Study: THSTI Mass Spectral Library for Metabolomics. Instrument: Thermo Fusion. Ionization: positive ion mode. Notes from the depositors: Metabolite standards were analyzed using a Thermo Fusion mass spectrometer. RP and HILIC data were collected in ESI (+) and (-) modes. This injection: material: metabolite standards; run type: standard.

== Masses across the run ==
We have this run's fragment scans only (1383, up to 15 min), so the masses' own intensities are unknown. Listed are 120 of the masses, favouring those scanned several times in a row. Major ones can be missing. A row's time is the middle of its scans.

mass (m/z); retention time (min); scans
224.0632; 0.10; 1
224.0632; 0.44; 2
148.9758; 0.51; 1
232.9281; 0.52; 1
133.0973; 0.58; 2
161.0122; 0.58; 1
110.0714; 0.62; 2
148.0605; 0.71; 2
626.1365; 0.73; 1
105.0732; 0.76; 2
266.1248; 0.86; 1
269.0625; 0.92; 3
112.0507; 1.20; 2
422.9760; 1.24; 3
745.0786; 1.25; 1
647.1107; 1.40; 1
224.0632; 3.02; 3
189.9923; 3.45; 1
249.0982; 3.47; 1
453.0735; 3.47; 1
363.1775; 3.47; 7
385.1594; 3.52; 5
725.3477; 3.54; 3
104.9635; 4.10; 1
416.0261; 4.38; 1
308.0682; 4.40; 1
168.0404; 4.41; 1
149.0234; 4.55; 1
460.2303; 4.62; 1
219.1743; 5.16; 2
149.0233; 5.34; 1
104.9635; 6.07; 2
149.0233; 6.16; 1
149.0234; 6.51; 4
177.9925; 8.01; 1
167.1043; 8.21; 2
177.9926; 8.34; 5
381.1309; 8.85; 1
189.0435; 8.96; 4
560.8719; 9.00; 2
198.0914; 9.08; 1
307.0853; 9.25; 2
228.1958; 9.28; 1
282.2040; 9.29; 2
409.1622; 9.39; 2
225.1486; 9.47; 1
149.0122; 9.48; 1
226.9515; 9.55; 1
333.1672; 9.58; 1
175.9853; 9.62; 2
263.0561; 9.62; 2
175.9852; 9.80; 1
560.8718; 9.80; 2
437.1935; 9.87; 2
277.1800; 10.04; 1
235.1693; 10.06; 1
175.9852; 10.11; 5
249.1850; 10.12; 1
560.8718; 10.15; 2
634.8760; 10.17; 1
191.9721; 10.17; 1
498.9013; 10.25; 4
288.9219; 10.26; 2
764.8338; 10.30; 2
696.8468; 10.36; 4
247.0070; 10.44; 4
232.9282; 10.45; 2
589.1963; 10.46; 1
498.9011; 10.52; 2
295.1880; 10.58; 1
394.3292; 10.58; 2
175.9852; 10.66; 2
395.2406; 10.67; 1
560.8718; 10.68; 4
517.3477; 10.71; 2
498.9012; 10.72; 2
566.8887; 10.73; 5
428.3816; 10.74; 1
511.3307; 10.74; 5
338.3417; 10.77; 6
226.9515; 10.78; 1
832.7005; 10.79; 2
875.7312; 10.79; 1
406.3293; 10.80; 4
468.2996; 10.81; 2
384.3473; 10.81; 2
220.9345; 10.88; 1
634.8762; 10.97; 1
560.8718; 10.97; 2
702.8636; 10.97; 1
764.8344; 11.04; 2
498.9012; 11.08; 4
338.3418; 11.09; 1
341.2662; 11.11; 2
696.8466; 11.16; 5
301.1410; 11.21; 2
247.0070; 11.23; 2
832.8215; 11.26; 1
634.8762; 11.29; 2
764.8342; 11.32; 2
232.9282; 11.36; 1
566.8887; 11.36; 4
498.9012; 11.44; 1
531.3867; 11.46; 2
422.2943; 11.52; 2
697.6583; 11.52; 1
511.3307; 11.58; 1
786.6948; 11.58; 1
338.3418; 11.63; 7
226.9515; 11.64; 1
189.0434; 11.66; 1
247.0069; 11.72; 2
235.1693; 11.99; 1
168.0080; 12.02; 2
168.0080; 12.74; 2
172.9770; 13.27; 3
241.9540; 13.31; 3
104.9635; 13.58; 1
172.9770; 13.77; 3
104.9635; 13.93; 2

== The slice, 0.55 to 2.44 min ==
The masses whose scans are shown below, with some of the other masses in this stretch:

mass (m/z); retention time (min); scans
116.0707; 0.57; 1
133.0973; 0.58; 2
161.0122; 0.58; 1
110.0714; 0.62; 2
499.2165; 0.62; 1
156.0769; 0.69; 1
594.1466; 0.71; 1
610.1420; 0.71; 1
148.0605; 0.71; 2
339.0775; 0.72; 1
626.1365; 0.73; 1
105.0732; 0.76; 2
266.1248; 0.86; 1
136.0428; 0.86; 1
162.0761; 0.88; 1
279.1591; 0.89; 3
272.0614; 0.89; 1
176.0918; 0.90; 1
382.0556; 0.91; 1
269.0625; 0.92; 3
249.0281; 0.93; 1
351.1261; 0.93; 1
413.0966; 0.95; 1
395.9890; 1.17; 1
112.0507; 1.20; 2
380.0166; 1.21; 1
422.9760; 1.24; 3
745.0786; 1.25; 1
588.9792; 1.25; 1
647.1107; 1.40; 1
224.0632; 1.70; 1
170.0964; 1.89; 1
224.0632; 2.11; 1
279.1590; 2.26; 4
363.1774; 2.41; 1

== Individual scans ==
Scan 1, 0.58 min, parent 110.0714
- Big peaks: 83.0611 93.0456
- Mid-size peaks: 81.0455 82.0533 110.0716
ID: Ion C5H8N3+, likely [M+H]+ of C5H7N3; structure open.
Structure candidates for C5H7N3 [M+H]+, most likely first: 7% 2-(1H-imidazol-5-yl)ethenamine, NC=Cc1cnc[nH]1; 4% 3,4-diaminopyridine, N=c1cc[nH]cc1N; 89% not listed
Peak assignments: m/z 81.0455 C4H5N2+ (CH3N lost); m/z 83.0611 C4H7N2+ (HCN lost); m/z 93.0456 C5H5N2+ (NH3 lost); m/z 110.0716 C5H8N3+ precursor

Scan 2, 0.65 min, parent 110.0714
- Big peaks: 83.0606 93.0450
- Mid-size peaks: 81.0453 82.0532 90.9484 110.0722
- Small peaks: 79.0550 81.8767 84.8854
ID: The ion is C5H8N3+. May be an in-source fragment.
Peak assignments: m/z 81.0453 C4H5N2+ (CH3N lost); m/z 83.0606 C4H7N2+ (HCN lost); m/z 93.0450 C5H5N2+ (NH3 lost); m/z 110.0722 C5H8N3+ precursor

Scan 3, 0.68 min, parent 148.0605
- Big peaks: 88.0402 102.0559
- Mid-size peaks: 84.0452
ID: Ion C5H10NO4+, likely [M+H]+ of C5H9NO4; structure open.
Structure candidates for C5H9NO4 [M+H]+, most likely first: 50% glutamic acid, NC(CCC(=O)O)C(=O)O; 8% CC(N)(CC(=O)O)C(=O)O; 7% 3-Aminopentanedioic acid, NC(CC(=O)O)CC(=O)O; 3% N-methyl-d-aspartic acid, CNC(CC(=O)O)C(=O)O; 32% not listed
Peak assignments: m/z 84.0452 C4H6NO+ (CH2O2 + H2O lost); m/z 88.0402 C3H6NO2+ (C2H4O2 lost); m/z 102.0559 C4H8NO2+ (CH2O2 lost)

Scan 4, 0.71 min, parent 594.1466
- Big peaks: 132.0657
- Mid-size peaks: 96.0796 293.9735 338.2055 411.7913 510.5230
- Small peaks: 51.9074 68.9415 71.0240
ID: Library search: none. Formula: undetermined.

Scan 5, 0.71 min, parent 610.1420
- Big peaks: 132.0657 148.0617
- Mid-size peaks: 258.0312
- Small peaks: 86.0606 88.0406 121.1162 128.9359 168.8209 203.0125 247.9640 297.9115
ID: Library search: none. Formula: undetermined.

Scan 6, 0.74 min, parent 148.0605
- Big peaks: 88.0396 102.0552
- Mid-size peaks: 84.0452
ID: Ion C5H10NO4+, likely [M+H]+ of C5H9NO4; structure open.
Structure candidates for C5H9NO4 [M+H]+, most likely first: 50% glutamic acid, NC(CCC(=O)O)C(=O)O; 8% CC(N)(CC(=O)O)C(=O)O; 7% 3-Aminopentanedioic acid, NC(CC(=O)O)CC(=O)O; 3% N-methyl-d-aspartic acid, CNC(CC(=O)O)C(=O)O; 32% not listed
Peak assignments: m/z 84.0452 C4H6NO+ (CH2O2 + H2O lost); m/z 88.0396 C3H6NO2+ (C2H4O2 lost); m/z 102.0552 C4H8NO2+ (CH2O2 lost)

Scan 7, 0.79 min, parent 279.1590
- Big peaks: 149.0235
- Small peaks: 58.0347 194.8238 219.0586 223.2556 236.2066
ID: Ion C16H23O4+, likely [M+H]+ of C16H22O4; structure open. Class: Benzene and substituted derivatives.
Peak assignments: m/z 149.0235 C8H5O3+

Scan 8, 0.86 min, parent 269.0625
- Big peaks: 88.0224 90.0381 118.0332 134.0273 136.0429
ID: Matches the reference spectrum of Homocystine. Formula C8H16N2O4S2, ion [M+H]+, structure NC(CCSSCCC(N)C(=O)O)C(=O)O.
Peak assignments: m/z 88.0224 C3H6NS+; m/z 90.0381 C3H8NS+; m/z 118.0332 C4H8NOS+; m/z 134.0273 C4H8NO2S+ (piece *SCCC(N)C(=O)O); m/z 136.0429 C4H10NO2S+ (piece *SCCC(N)C(=O)O)

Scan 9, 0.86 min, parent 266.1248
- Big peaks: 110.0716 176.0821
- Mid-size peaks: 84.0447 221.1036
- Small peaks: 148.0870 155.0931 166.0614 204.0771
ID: Ion C11H16N5O3+, likely [M+H]+ of C11H15N5O3; structure open. Class: Carboxylic acids and derivatives.
Structure candidates, most likely first: 16% NC(=O)CCC1NC(=O)C(Cc2cnc[nH]2)NC1=O as [M+H]+ (in silico); 6% NC(=O)C(Cc1cnc[nH]1)NC(=O)C1CCC(=O)N1 as [M+H]+; 3% glutaminylhistidine, NC(=O)CCC(N)C(=O)NC(Cc1cnc[nH]1)C(=O)O as [M+H-H2O]+; 75% not listed
Peak assignments: m/z 84.0447 C4H6NO+; m/z 110.0716 C5H8N3+; m/z 155.0931 C6H11N4O+; m/z 176.0821 C9H10N3O+ (C2H6N2O2 lost); m/z 204.0771 C10H10N3O2+ (CH6N2O lost); m/z 221.1036 C10H13N4O2+ (CH3NO lost)

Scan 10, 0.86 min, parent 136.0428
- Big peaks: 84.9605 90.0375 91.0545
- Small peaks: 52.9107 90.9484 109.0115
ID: Ion C4H10NO2S+, likely [M+H]+ of C4H9NO2S; structure open.
Structure candidates for C4H9NO2S [M+H]+, most likely first: 34% Homocysteine, NC(CCS)C(=O)O; 66% not listed
Peak assignments: m/z 90.0375 C3H8NS+ (CH2O2 lost)

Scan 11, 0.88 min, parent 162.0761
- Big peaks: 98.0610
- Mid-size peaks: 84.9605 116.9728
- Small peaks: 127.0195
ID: Ion C6H12NO4+, likely [M+H]+ of C6H11NO4; structure open.
Structure candidates for C6H11NO4 [M+H]+, most likely first: 36% Aminoadipate, NC(CCCC(=O)O)C(=O)O; 6% 2-Amino-3-methylpentanedioic acid, CC(CC(=O)O)C(N)C(=O)O; 4% hydroxyallysine, NC(CCC(O)C=O)C(=O)O; 54% not listed
Peak assignments: m/z 98.0610 C5H8NO+ (CH2O2 + H2O lost)

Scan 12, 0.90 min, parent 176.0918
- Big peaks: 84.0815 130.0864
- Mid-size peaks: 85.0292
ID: Ion C7H14NO4+, likely [M+H]+ of C7H13NO4; structure open.
Structure candidates for C7H13NO4 [M+H]+, most likely first: 19% 2-(dimethylamino)pentanedioic acid, CN(C)C(CCC(=O)O)C(=O)O; 3% 2-(ethylamino)pentanedioic acid, CCNC(CCC(=O)O)C(=O)O; 78% not listed
Peak assignments: m/z 84.0815 C5H10N+ (C2H4O4 lost); m/z 85.0292 C4H5O2+ (C3H9NO2 lost); m/z 130.0864 C6H12NO2+ (CH2O2 lost)

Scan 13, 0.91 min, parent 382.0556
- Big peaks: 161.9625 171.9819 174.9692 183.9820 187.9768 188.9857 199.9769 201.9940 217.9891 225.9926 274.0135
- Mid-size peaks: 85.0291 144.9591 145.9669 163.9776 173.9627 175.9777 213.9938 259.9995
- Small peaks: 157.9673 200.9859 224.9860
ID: Reads as inorganic or metal-containing ion.

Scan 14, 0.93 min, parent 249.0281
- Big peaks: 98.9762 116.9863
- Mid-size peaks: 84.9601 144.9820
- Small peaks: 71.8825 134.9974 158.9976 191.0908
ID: Reads as inorganic or metal-containing ion.

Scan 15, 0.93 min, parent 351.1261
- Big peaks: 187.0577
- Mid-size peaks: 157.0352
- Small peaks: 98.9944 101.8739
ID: Tentative composition C12H24NaO10+.
Peak assignments: m/z 187.0577 C6H12NaO5+

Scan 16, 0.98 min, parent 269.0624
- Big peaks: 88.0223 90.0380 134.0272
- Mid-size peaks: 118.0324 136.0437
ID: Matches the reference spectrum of Homocystine. Formula C8H16N2O4S2, ion [M+H]+, structure NC(CCSSCCC(N)C(=O)O)C(=O)O.
Peak assignments: m/z 88.0223 C3H6NS+; m/z 90.0380 C3H8NS+; m/z 118.0324 C4H8NOS+; m/z 134.0272 C4H8NO2S+ (piece *SCCC(N)C(=O)O); m/z 136.0437 C4H10NO2S+ (piece *SCCC(N)C(=O)O)

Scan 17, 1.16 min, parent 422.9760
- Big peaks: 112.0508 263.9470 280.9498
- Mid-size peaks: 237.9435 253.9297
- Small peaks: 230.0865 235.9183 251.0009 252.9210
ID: Reads as inorganic or metal-containing ion.

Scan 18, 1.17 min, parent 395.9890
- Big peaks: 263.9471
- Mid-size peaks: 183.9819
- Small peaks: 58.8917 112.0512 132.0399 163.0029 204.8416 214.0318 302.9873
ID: Reads as inorganic or metal-containing ion.

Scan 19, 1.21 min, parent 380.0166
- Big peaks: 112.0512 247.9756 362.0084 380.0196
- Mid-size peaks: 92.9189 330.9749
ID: Best formula C15H10FN3O4S2 as [M+H]+; not identified further.
Peak assignments: m/z 362.0084 C15H9FN3O3S2+ (H2O lost); m/z 380.0196 C15H11FN3O4S2+ precursor

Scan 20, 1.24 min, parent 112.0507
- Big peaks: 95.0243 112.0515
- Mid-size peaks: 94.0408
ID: Ion C4H6N3O+, likely [M+H]+ of C4H5N3O; structure open.
Structure candidates for C4H5N3O [M+H]+, most likely first: 16% Cytosine, N=c1ccnc(O)[nH]1; 4% 1H-pyrazole-3-carboxamide, NC(=O)c1cc[nH]n1; 80% not listed
Peak assignments: m/z 94.0408 C4H4N3+ (H2O lost); m/z 95.0243 C4H3N2O+ (NH3 lost); m/z 112.0515 C4H6N3O+ precursor

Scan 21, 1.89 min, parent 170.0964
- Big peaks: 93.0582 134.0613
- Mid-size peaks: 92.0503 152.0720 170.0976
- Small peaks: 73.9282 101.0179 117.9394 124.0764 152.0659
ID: The ion is C12H12N+. Some main peaks are unassigned, so the spectrum may be mixed.

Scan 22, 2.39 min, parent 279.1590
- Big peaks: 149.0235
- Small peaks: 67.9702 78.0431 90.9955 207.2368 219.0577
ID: Ion C16H23O4+, likely [M+H]+ of C16H22O4; structure open.
Structure candidates for C16H22O4 [M+H]+, most likely first: 35% Dibutyl phthalate, CCCCOC(=O)c1ccccc1C(=O)OCCCC; 8% Diisobutyl phthalate, CC(C)COC(=O)c1ccccc1C(=O)OCC(C)C; 6% Octyl hydrogen phthalate, CCCCCCCCOC(=O)c1ccccc1C(=O)O; 3% 2-Methyl butyl propyl phthalate, CCCOC(=O)c1ccccc1C(=O)OCC(C)CC; 48% not listed
Peak assignments: m/z 149.0235 C8H5O3+

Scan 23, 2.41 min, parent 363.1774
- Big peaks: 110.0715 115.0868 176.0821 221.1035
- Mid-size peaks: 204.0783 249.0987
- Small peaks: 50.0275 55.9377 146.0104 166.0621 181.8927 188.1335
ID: Level 2: Thyrotropin releasing hormone | C16H22N6O4 | [M+H]+ | NC(=O)C1CCCN1C(=O)C(Cc1cnc[nH]1)NC(=O)C1CCC(=O)N1.
Peak assignments: m/z 110.0715 C5H8N3+ histidine immonium; m/z 115.0868 C5H11N2O+ (piece *N1CCCC1C(N)=O); m/z 166.0621 C7H8N3O2+; m/z 176.0821 C9H10N3O+; m/z 204.0783 C12H12O3+•; m/z 221.1035 C10H13N4O2+ (piece *C(Cc1cnc[nH]1)NC(=O)C1CCC(=O)N1); m/z 249.0987 C11H13N4O3+ (piece *C(=O)C(Cc1cnc[nH]1)NC(=O)C1CCC(=O)N1)

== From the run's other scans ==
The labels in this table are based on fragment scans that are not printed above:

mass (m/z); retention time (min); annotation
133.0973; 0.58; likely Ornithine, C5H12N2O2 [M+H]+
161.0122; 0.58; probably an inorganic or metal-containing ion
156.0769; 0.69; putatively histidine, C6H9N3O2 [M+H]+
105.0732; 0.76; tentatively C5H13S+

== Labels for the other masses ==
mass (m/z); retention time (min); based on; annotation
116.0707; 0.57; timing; probably [M+H-NH3]+ of the molecule that gives 133.0973 (likely Ornithine)
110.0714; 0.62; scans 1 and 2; probably C5H7N3 [M+H]+
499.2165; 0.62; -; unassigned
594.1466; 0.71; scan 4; unassigned
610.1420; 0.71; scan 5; unassigned
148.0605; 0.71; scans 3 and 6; probably C5H9NO4 [M+H]+
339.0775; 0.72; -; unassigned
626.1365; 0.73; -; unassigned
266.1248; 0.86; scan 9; probably C11H15N5O3 [M+H]+
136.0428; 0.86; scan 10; probably C4H9NO2S [M+H]+
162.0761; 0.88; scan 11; probably C6H11NO4 [M+H]+
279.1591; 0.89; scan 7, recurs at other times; probably C16H22O4 [M+H]+ (perhaps background, or a peak's tail)
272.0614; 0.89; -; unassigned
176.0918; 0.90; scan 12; probably C7H13NO4 [M+H]+
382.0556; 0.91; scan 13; probably an inorganic or metal-containing ion
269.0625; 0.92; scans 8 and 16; putatively Homocystine, C8H16N2O4S2 [M+H]+
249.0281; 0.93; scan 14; probably an inorganic or metal-containing ion
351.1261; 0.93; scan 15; tentatively C12H24NaO10+
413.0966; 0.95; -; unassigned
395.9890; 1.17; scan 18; probably an inorganic or metal-containing ion
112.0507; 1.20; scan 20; probably C4H5N3O [M+H]+
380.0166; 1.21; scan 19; probably C15H10FN3O4S2 [M+H]+
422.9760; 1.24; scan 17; probably an inorganic or metal-containing ion
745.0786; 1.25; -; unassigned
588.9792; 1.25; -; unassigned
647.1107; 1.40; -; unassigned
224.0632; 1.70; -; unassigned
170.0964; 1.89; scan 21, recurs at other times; probably C12H12N+ (the spectrum may be mixed) (perhaps background, or a peak's tail)
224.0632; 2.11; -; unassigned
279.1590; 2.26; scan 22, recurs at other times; probably C16H22O4 [M+H]+ (perhaps background, or a peak's tail)
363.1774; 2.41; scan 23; putatively Thyrotropin releasing hormone, C16H22N6O4 [M+H]+

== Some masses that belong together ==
- At 0.58 min, 2 masses probably come from one molecule, likely Ornithine (C5H12N2O2): 133.0973 [M+H]+ and 116.0707 [M+H-NH3]+.